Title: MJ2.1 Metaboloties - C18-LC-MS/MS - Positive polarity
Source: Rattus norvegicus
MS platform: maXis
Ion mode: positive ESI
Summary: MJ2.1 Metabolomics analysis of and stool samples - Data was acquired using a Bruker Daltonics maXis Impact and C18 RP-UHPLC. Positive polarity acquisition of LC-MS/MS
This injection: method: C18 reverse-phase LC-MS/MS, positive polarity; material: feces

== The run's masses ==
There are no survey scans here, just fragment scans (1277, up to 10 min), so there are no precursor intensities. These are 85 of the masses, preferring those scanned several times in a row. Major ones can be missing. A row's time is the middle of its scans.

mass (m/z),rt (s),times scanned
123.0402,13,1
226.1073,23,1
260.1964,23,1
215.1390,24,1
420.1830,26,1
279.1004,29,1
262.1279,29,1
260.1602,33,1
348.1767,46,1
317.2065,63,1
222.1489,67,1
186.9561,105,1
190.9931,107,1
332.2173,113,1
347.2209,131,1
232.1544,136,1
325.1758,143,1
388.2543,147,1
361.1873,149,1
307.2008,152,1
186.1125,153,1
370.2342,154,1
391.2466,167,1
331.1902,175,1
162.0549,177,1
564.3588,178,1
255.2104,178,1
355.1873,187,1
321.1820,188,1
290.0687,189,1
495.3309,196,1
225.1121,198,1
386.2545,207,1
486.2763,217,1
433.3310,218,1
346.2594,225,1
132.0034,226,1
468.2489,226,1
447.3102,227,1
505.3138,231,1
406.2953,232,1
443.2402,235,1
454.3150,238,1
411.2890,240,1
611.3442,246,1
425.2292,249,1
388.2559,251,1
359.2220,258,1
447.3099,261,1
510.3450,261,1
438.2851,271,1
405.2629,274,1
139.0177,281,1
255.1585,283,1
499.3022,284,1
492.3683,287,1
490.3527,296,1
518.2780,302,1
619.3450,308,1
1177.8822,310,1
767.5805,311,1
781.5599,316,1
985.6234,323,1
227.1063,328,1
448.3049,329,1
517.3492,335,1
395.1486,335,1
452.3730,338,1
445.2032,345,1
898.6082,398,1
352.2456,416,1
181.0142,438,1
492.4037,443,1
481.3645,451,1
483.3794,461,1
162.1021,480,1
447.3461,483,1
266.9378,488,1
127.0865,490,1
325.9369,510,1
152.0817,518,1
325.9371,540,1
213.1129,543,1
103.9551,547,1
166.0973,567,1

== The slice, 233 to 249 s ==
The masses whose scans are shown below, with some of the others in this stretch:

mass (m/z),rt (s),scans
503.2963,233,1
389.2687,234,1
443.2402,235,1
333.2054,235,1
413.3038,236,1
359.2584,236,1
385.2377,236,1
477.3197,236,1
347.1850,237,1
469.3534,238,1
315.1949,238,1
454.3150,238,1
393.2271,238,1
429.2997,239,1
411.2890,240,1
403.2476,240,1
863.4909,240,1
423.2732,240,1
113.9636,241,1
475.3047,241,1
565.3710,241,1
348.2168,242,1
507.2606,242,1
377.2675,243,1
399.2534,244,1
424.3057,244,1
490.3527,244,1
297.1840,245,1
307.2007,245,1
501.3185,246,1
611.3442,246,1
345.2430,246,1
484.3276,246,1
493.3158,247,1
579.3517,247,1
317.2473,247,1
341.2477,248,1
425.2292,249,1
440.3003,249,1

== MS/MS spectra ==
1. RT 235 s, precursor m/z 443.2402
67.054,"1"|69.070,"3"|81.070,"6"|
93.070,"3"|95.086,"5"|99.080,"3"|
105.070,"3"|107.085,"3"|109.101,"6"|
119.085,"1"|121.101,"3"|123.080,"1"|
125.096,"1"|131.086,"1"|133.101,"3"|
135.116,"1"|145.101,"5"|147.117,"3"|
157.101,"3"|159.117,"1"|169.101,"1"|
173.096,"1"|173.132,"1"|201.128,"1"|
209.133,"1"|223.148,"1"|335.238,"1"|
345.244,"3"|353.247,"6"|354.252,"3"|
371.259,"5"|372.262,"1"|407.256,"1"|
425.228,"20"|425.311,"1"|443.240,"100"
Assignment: C24H36NaO6+; most likely C24H36O6 as [M+Na]+. No structure assigned.
Annotated peaks:
67.054 C5H7+
69.070 C5H9+
81.070 C6H9+
93.070 C7H9+
95.086 C7H11+
99.080 C6H11O+
105.070 C8H9+
107.085 C8H11+
109.101 C8H13+
119.085 C9H11+
121.101 C9H13+
123.080 C8H11O+
125.096 C8H13O+
131.086 C10H11+
133.101 C10H13+
135.116 C10H15+
145.101 C11H13+
147.117 C11H15+
157.101 C12H13+
159.117 C12H15+
169.101 C13H13+
173.096 C12H13O+
173.132 C13H17+
201.128 C14H17O+
209.133 C16H17+
223.148 C17H19+
345.244 C22H33O3+ (C2H3NaO3 lost)
354.252 C22H35NaO2+•
425.228 C24H34NaO5+ (H2O lost)
443.240 C24H36NaO6+ precursor

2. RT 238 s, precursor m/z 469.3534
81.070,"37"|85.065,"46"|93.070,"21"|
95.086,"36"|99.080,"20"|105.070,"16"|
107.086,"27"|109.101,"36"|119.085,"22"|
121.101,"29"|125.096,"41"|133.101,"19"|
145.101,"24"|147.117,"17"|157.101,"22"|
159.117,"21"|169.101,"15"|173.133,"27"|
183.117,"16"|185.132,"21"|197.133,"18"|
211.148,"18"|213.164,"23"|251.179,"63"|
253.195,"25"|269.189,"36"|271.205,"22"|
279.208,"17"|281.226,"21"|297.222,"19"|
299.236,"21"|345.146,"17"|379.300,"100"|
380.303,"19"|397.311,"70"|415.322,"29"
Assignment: Mass differences fit 3 H2O to 415.322. Small ions: 173.133 C13H17+, 169.101 C13H13+, 159.117 C12H15+, 157.101 C12H13+, 147.117 C11H15+, 145.101 C11H13+, 133.101 C10H13+, 121.101 C9H13+, 119.085 C9H11+, 109.101 C8H13+, 107.086 C8H11+, 105.070 C8H9+, 99.080 C6H11O+, 95.086 C7H11+, 93.070 C7H9+, 85.065 C5H9O+, 81.070 C6H9+. Candidate ion formulas, none certain: C27H49O6+ 0.32. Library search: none. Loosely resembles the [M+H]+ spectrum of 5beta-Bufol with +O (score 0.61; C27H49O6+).

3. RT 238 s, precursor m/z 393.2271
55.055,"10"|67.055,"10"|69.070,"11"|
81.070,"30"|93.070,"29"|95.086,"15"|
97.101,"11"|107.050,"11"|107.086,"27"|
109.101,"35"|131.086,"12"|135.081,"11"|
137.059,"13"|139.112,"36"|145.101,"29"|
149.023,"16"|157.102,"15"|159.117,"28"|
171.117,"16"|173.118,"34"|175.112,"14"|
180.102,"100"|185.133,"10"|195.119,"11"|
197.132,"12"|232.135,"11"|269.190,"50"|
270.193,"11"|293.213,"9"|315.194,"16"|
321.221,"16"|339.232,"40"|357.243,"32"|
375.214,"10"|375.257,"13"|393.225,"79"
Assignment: Small ions: 173.118 C9H17O3+, 171.117 C13H15+, 159.117 C12H15+, 157.102 C12H13+, 145.101 C11H13+, 139.112 C9H15O+, 135.081 C9H11O+, 131.086 C10H11+, 109.101 C8H13+, 107.086 C8H11+, 107.050 C7H7O+, 97.101 C7H13+, 95.086 C7H11+, 93.070 C7H9+, 81.070 C6H9+, 69.070 C5H9+, 67.055 C5H7+, 55.055 C4H7+. No formula scored well. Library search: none.

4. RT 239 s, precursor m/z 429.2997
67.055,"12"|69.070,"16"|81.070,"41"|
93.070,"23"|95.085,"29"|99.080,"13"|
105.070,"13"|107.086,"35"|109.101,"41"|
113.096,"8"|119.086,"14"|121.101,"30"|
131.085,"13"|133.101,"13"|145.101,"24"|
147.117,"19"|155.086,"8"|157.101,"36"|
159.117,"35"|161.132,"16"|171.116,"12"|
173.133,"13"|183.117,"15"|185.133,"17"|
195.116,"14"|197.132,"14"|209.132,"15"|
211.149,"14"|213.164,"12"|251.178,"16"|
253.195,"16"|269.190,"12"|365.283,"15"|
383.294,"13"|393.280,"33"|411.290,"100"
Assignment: Level 3: related to the [M+H-H2O]+ ion of Gitoxigenin, CC12CCC(O)CC1CCC1C2CCC2(C)C(C3=CC(=O)OC3)C(O)CC12O, with +C4H8 (+56.0626 Da). That gives C27H41O4+. Treat the relationship as a lead only.
Annotated peaks:
67.055 C5H7+
81.070 C6H9+
93.070 C7H9+
95.085 C7H11+
105.070 C8H9+
107.086 C8H11+
109.101 C8H13+
119.086 C9H11+
121.101 C9H13+
131.085 C10H11+
133.101 C10H13+
145.101 C11H13+
147.117 C11H15+
155.086 C12H11+
157.101 C12H13+
159.117 C12H15+
161.132 C12H17+
171.116 C13H15+
173.133 C13H17+
183.117 C14H15+
185.133 C14H17+
195.116 C15H15+
197.132 C15H17+
209.132 C16H17+
211.149 C16H19+
213.164 C16H21+
251.178 C19H23+
253.195 C19H25+
365.283 C26H37O+ (CH2O2 + H2O lost)
393.280 C27H37O2+ (2 H2O lost)
411.290 C27H39O3+ (H2O lost)

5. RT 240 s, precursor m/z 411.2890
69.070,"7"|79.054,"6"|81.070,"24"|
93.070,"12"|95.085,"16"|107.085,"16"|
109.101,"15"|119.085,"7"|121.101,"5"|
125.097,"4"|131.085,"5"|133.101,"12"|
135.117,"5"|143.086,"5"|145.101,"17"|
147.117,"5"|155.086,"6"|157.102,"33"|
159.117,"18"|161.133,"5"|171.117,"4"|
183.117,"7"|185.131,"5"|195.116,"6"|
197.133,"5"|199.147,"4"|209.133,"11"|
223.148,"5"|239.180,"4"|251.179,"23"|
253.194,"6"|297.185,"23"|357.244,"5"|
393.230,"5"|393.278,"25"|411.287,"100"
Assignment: C27H39O3+; most likely C27H42O5 as [M+H-2H2O]+. No structure assigned.
Annotated peaks:
69.070 C5H9+
79.054 C6H7+
81.070 C6H9+
93.070 C7H9+
95.085 C7H11+
107.085 C8H11+
109.101 C8H13+
119.085 C9H11+
121.101 C9H13+
125.097 C8H13O+
131.085 C10H11+
133.101 C10H13+
135.117 C10H15+
143.086 C11H11+
145.101 C11H13+
147.117 C11H15+
155.086 C12H11+
157.102 C12H13+
159.117 C12H15+
161.133 C12H17+
171.117 C13H15+
183.117 C14H15+
197.133 C15H17+
199.147 C15H19+
209.133 C16H17+
223.148 C17H19+
239.180 C18H23+
251.179 C19H23+
297.185 C20H25O2+
357.244 C23H33O3+ (C4H6 lost)
393.278 C27H37O2+ (H2O lost)
411.287 C27H39O3+ precursor

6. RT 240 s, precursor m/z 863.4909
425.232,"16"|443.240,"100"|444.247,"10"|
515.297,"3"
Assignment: Comes out with scan 1, and together they fit one molecule, C24H36O6, as [M+Na]+ there and [2M+Na]+ here. So this ion is probably C48H72NaO12+.
Annotated peaks:
425.232 C26H33O5+
443.240 C24H36NaO6+

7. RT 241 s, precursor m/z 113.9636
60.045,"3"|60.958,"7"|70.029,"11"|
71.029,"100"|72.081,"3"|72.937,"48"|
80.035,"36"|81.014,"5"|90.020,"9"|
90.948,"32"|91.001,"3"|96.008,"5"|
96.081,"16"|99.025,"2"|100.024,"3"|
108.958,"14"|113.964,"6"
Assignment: No formula scored well. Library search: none.

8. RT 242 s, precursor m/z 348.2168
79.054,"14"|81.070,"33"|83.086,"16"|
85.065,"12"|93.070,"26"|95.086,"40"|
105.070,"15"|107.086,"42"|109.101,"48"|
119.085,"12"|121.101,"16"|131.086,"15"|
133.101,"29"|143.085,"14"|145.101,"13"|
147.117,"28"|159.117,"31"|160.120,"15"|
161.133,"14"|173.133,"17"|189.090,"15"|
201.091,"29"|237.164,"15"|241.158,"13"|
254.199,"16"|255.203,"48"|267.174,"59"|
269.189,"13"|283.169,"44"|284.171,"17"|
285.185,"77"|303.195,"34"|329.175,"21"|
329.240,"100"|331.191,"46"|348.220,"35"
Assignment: C20H30NO4+; most likely C20H26O4 as [M+NH4]+. No structure assigned.
Annotated peaks:
79.054 C6H7+
81.070 C6H9+
83.086 C6H11+
85.065 C5H9O+
93.070 C7H9+
95.086 C7H11+
105.070 C8H9+
107.086 C8H11+
109.101 C8H13+
119.085 C9H11+
121.101 C9H13+
131.086 C10H11+
133.101 C10H13+
143.085 C11H11+
145.101 C11H13+
147.117 C11H15+
159.117 C12H15+
161.133 C12H17+
173.133 C13H17+
189.090 C12H13O2+
201.091 C13H13O2+
237.164 C18H21+
241.158 C17H21O+
267.174 C19H23O+
269.189 C19H25O+ (CH5NO3 lost)
283.169 C19H23O2+
285.185 C19H25O2+ (CH5NO2 lost)
303.195 C19H27O3+ (CH3NO lost)
331.191 C20H27O4+ (NH3 lost)
348.220 C20H30NO4+ precursor

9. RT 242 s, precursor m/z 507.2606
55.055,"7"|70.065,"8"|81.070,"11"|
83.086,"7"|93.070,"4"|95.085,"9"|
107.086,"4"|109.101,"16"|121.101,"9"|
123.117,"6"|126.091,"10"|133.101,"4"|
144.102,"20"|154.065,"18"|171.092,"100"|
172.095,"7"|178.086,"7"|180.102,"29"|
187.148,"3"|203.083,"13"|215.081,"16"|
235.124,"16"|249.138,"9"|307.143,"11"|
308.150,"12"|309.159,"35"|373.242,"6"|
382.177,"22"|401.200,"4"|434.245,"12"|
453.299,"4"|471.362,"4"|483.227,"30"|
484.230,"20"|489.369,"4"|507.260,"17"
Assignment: Tentative composition C28H35N4O5+.
Annotated peaks:
55.055 C4H7+
70.065 C4H8N+
81.070 C6H9+
83.086 C6H11+
95.085 C7H11+
109.101 C8H13+
121.101 C9H13+
123.117 C9H15+
126.091 C7H12NO+
144.102 C7H14NO2+
154.065 C11H8N+
171.092 C11H11N2+
178.086 C10H12NO2+
180.102 C10H14NO2+
215.081 C12H11N2O2+
249.138 C17H17N2+
307.143 C19H19N2O2+
308.150 C16H22NO5+
309.159 C19H21N2O2+
382.177 C21H24N3O4+
434.245 C26H32N3O3+ (C2H3NO2 lost)
507.260 C28H35N4O5+ precursor

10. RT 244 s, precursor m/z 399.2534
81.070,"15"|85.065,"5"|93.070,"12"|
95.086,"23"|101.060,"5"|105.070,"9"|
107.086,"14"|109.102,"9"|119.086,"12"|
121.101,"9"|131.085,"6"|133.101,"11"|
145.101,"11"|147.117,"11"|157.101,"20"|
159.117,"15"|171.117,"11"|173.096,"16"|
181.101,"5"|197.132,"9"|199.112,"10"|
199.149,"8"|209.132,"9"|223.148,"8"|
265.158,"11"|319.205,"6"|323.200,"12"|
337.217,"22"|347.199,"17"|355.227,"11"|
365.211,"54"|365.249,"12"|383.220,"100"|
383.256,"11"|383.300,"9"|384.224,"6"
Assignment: Tentative composition C25H35O4+.
Annotated peaks:
81.070 C6H9+
85.065 C5H9O+
93.070 C7H9+
95.086 C7H11+
101.060 C5H9O2+
105.070 C8H9+
107.086 C8H11+
109.102 C8H13+
119.086 C9H11+
121.101 C9H13+
131.085 C10H11+
133.101 C10H13+
145.101 C11H13+
147.117 C11H15+
157.101 C12H13+
159.117 C12H15+
171.117 C13H15+
173.096 C12H13O+
181.101 C14H13+
197.132 C15H17+
199.112 C14H15O+
199.149 C15H19+
209.132 C16H17+
223.148 C17H19+
265.158 C19H21O+
319.205 C23H27O+
323.200 C22H27O2+ (C3H8O2 lost)
337.217 C23H29O2+ (C2H6O2 lost)
347.199 C24H27O2+
355.227 C23H31O3+ (C2H4O lost)
365.211 C24H29O3+
383.220 C24H31O4+ (CH4 lost)
Chance of each structure for C25H34O4 [M+H]+:
20-(Acetyloxy)pregna-5,16,20-trien-3-yl acetate, C=C(OC(C)=O)C1=CCC2C3CC=C4CC(OC(C)=O)CCC4(C)C3CCC12C: 0.07
CC(=CC=CC(C)CCCC(C)C=C1OC(=O)C(C)=C1O)CCCc1ccoc1: 0.05
none of these: 0.88

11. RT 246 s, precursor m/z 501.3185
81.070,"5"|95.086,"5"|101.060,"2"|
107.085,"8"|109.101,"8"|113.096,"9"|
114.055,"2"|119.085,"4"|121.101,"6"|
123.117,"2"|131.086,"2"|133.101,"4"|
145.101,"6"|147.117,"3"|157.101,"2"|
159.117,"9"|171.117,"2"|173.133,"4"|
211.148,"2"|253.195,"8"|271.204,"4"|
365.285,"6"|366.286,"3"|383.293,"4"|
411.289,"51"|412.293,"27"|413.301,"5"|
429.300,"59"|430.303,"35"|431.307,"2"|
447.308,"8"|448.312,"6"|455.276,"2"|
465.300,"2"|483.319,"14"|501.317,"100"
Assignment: Tentative composition C28H46NaO6+.
Annotated peaks:
81.070 C6H9+
95.086 C7H11+
107.085 C8H11+
109.101 C8H13+
113.096 C7H13O+
119.085 C9H11+
121.101 C9H13+
133.101 C10H13+
145.101 C11H13+
147.117 C11H15+
159.117 C12H15+
173.133 C13H17+
253.195 C19H25+
271.204 C17H28NaO+
365.285 C26H37O+
411.289 C27H39O3+
413.301 C25H42NaO3+ (C3H4O3 lost)
429.300 C27H41O4+
430.303 C25H43NaO4+•
447.308 C25H44NaO5+ (C3H2O lost)
501.317 C28H46NaO6+ precursor

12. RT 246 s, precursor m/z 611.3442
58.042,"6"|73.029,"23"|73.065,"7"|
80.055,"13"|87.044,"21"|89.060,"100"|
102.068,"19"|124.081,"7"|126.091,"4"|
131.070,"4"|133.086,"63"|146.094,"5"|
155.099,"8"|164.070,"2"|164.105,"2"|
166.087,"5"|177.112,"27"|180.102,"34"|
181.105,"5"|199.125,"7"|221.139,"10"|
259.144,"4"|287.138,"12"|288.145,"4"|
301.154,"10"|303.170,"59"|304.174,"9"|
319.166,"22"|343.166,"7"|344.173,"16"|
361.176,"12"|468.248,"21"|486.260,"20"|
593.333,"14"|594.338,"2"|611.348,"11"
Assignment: C33H47N4O7+; most likely C33H46N4O7 as [M+H]+. No structure assigned. A better scan would help confirm this.
Annotated peaks:
73.029 C3H5O2+
73.065 C4H9O+
87.044 C4H7O2+
131.070 C6H11O3+
166.087 C9H12NO2+
180.102 C10H14NO2+
287.138 C16H19N2O3+
301.154 C17H21N2O3+
303.170 C17H23N2O3+
319.166 C17H23N2O4+
343.166 C19H23N2O4+
344.173 C19H24N2O4+•
361.176 C19H25N2O5+
468.248 C26H34N3O5+
486.260 C26H36N3O6+
593.333 C33H45N4O6+ (H2O lost)
611.348 C33H47N4O7+ precursor

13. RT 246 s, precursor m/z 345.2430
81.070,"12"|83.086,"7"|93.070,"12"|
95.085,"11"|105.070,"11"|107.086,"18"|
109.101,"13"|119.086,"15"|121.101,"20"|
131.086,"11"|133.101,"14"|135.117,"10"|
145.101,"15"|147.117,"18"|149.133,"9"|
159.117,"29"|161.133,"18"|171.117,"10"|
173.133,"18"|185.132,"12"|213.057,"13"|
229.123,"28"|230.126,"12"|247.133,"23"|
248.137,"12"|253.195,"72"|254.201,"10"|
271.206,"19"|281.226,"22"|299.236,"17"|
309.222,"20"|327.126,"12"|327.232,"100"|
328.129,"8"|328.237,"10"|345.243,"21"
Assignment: The ion is C22H33O3+.
Annotated peaks:
81.070 C6H9+
83.086 C6H11+
93.070 C7H9+
95.085 C7H11+
105.070 C8H9+
107.086 C8H11+
109.101 C8H13+
119.086 C9H11+
121.101 C9H13+
131.086 C10H11+
133.101 C10H13+
135.117 C10H15+
145.101 C11H13+
147.117 C11H15+
149.133 C11H17+
159.117 C12H15+
161.133 C12H17+
171.117 C13H15+
173.133 C13H17+
185.132 C14H17+
229.123 C15H17O2+
247.133 C15H19O3+ (C7H14 lost)
253.195 C19H25+ (C3H8O3 lost)
271.206 C19H27O+ (C3H6O2 lost)
281.226 C21H29+ (CH2O2 + H2O lost)
299.236 C21H31O+ (CH2O2 lost)
309.222 C22H29O+ (2 H2O lost)
327.232 C22H31O2+ (H2O lost)
345.243 C22H33O3+ precursor

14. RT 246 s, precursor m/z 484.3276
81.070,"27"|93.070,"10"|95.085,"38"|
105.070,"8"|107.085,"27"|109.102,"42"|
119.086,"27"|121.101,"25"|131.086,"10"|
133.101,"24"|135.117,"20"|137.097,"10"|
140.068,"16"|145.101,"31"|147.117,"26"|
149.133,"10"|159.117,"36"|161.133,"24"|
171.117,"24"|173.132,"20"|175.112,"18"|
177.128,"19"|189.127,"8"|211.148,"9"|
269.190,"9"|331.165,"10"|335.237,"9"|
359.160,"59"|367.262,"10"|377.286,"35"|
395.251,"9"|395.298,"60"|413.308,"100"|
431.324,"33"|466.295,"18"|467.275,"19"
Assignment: Tentative composition C26H46NO7+. This ion alone may not settle the call.
Annotated peaks:
81.070 C6H9+
93.070 C7H9+
95.085 C7H11+
105.070 C8H9+
107.085 C8H11+
109.102 C8H13+
119.086 C9H11+
121.101 C9H13+
131.086 C10H11+
133.101 C10H13+
135.117 C10H15+
137.097 C9H13O+
145.101 C11H13+
147.117 C11H15+
149.133 C11H17+
159.117 C12H15+
161.133 C12H17+
171.117 C13H15+
173.132 C13H17+
175.112 C12H15O+
177.128 C12H17O+
189.127 C13H17O+
211.148 C16H19+
335.237 C24H31O+
367.262 C25H35O2+

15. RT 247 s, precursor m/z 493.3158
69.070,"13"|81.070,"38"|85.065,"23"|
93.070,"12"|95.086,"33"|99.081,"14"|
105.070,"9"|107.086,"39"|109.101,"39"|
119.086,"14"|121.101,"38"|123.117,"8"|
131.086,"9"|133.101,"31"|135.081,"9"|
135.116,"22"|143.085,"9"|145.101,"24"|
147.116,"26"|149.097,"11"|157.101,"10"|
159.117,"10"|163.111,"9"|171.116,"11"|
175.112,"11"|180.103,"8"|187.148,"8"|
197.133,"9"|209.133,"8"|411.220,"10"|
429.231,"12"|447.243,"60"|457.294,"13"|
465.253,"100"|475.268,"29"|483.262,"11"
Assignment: Tentative composition C28H45O7+.
Annotated peaks:
69.070 C5H9+
81.070 C6H9+
85.065 C5H9O+
93.070 C7H9+
95.086 C7H11+
99.081 C6H11O+
105.070 C8H9+
107.086 C8H11+
109.101 C8H13+
119.086 C9H11+
121.101 C9H13+
123.117 C9H15+
131.086 C10H11+
133.101 C10H13+
135.081 C9H11O+
135.116 C10H15+
143.085 C11H11+
145.101 C11H13+
147.116 C11H15+
149.097 C10H13O+
157.101 C12H13+
159.117 C12H15+
163.111 C11H15O+
171.116 C13H15+
175.112 C12H15O+
187.148 C14H19+
197.133 C15H17+
209.133 C16H17+
457.294 C28H41O5+ (2 H2O lost)

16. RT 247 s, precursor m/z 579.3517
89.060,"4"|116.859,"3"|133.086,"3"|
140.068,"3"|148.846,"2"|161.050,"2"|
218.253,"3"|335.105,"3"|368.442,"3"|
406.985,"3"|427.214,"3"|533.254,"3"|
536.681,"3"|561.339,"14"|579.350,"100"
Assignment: Small ions: 133.086 C6H13O3+, 89.060 C4H9O2+. Often a marker: 133.086 (polyethylene glycol unit), 89.060 (polyethylene glycol unit); isomers are possible. No formula scored well. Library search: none.

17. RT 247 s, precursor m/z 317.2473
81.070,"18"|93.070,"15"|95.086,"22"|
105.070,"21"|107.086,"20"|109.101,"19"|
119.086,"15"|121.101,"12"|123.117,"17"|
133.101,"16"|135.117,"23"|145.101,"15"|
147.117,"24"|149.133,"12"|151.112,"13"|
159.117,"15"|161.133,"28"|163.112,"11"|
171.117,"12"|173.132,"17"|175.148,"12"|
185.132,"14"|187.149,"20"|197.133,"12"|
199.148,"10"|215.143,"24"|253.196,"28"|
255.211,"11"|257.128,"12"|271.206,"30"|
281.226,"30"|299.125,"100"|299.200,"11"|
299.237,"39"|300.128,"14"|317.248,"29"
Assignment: The ion is C21H33O2+.
Annotated peaks:
81.070 C6H9+
93.070 C7H9+
95.086 C7H11+
105.070 C8H9+
107.086 C8H11+
109.101 C8H13+
119.086 C9H11+
121.101 C9H13+
123.117 C9H15+
133.101 C10H13+
135.117 C10H15+
145.101 C11H13+
147.117 C11H15+
149.133 C11H17+
151.112 C10H15O+
159.117 C12H15+
161.133 C12H17+
163.112 C11H15O+
171.117 C13H15+
173.132 C13H17+
175.148 C13H19+
185.132 C14H17+
187.149 C14H19+
199.148 C15H19+
215.143 C15H19O+
253.196 C19H25+
255.211 C19H27+ (C2H6O2 lost)
271.206 C19H27O+ (C2H6O lost)
281.226 C21H29+ (2 H2O lost)
299.237 C21H31O+ (H2O lost)
317.248 C21H33O2+ precursor
Chance of each structure:
5beta-pregnan-3,20-dione, CC(=O)C1CCC2C3CCC4CC(=O)CCC4(C)C3CCC12C as [M+H]+: 0.26
pregn-20-yne-3,17-diol, (3alpha,5beta,17alpha)-, C#CC1(O)CCC2C3CCC4CC(O)CCC4(C)C3CCC21C as [M+H]+: 0.07
CC(=O)C1CCC2C3CC(O)C4CC(O)CCC4(C)C3CCC12C as [M+H-H2O]+: 0.05
CC12CCC(O)CC1CCC1C2CCC23CCC(=O)C2CCC13 as [M+H]+: 0.03
none of these: 0.59

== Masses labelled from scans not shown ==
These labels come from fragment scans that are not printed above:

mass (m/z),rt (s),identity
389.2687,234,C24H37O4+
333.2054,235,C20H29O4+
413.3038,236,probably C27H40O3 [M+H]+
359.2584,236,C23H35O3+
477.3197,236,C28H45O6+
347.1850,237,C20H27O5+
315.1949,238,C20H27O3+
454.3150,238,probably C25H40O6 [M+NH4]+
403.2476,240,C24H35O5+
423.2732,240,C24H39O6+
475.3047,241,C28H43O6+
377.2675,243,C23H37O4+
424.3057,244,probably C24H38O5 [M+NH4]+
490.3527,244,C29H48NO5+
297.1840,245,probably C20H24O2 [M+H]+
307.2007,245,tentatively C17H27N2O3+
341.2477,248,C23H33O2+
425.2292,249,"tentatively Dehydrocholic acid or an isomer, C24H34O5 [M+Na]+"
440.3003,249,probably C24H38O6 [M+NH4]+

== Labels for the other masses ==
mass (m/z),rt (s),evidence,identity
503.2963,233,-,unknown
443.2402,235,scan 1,probably C24H36O6 [M+Na]+
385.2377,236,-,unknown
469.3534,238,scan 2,unknown
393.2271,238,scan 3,unknown
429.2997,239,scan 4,C27H41O4+
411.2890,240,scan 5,probably C27H42O5 [M+H-2H2O]+
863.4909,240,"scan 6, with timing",probably [2M+Na]+ of the molecule that gives 443.2402 (C24H36O6)
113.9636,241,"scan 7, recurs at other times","unknown (perhaps background, or a peak's tail)"
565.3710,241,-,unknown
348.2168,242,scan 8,probably C20H26O4 [M+NH4]+
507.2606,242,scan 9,tentatively C28H35N4O5+
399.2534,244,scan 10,tentatively C25H35O4+
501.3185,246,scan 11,tentatively C28H46NaO6+
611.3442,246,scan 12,probably C33H46N4O7 [M+H]+
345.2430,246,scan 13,C22H33O3+
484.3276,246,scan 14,tentatively C26H46NO7+
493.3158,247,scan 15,tentatively C28H45O7+
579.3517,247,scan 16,unknown
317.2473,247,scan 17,C21H33O2+

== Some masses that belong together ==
- At 235 s, 2 masses probably come from one molecule, C24H36O6: 443.2402 [M+Na]+ and 863.4909 [2M+Na]+.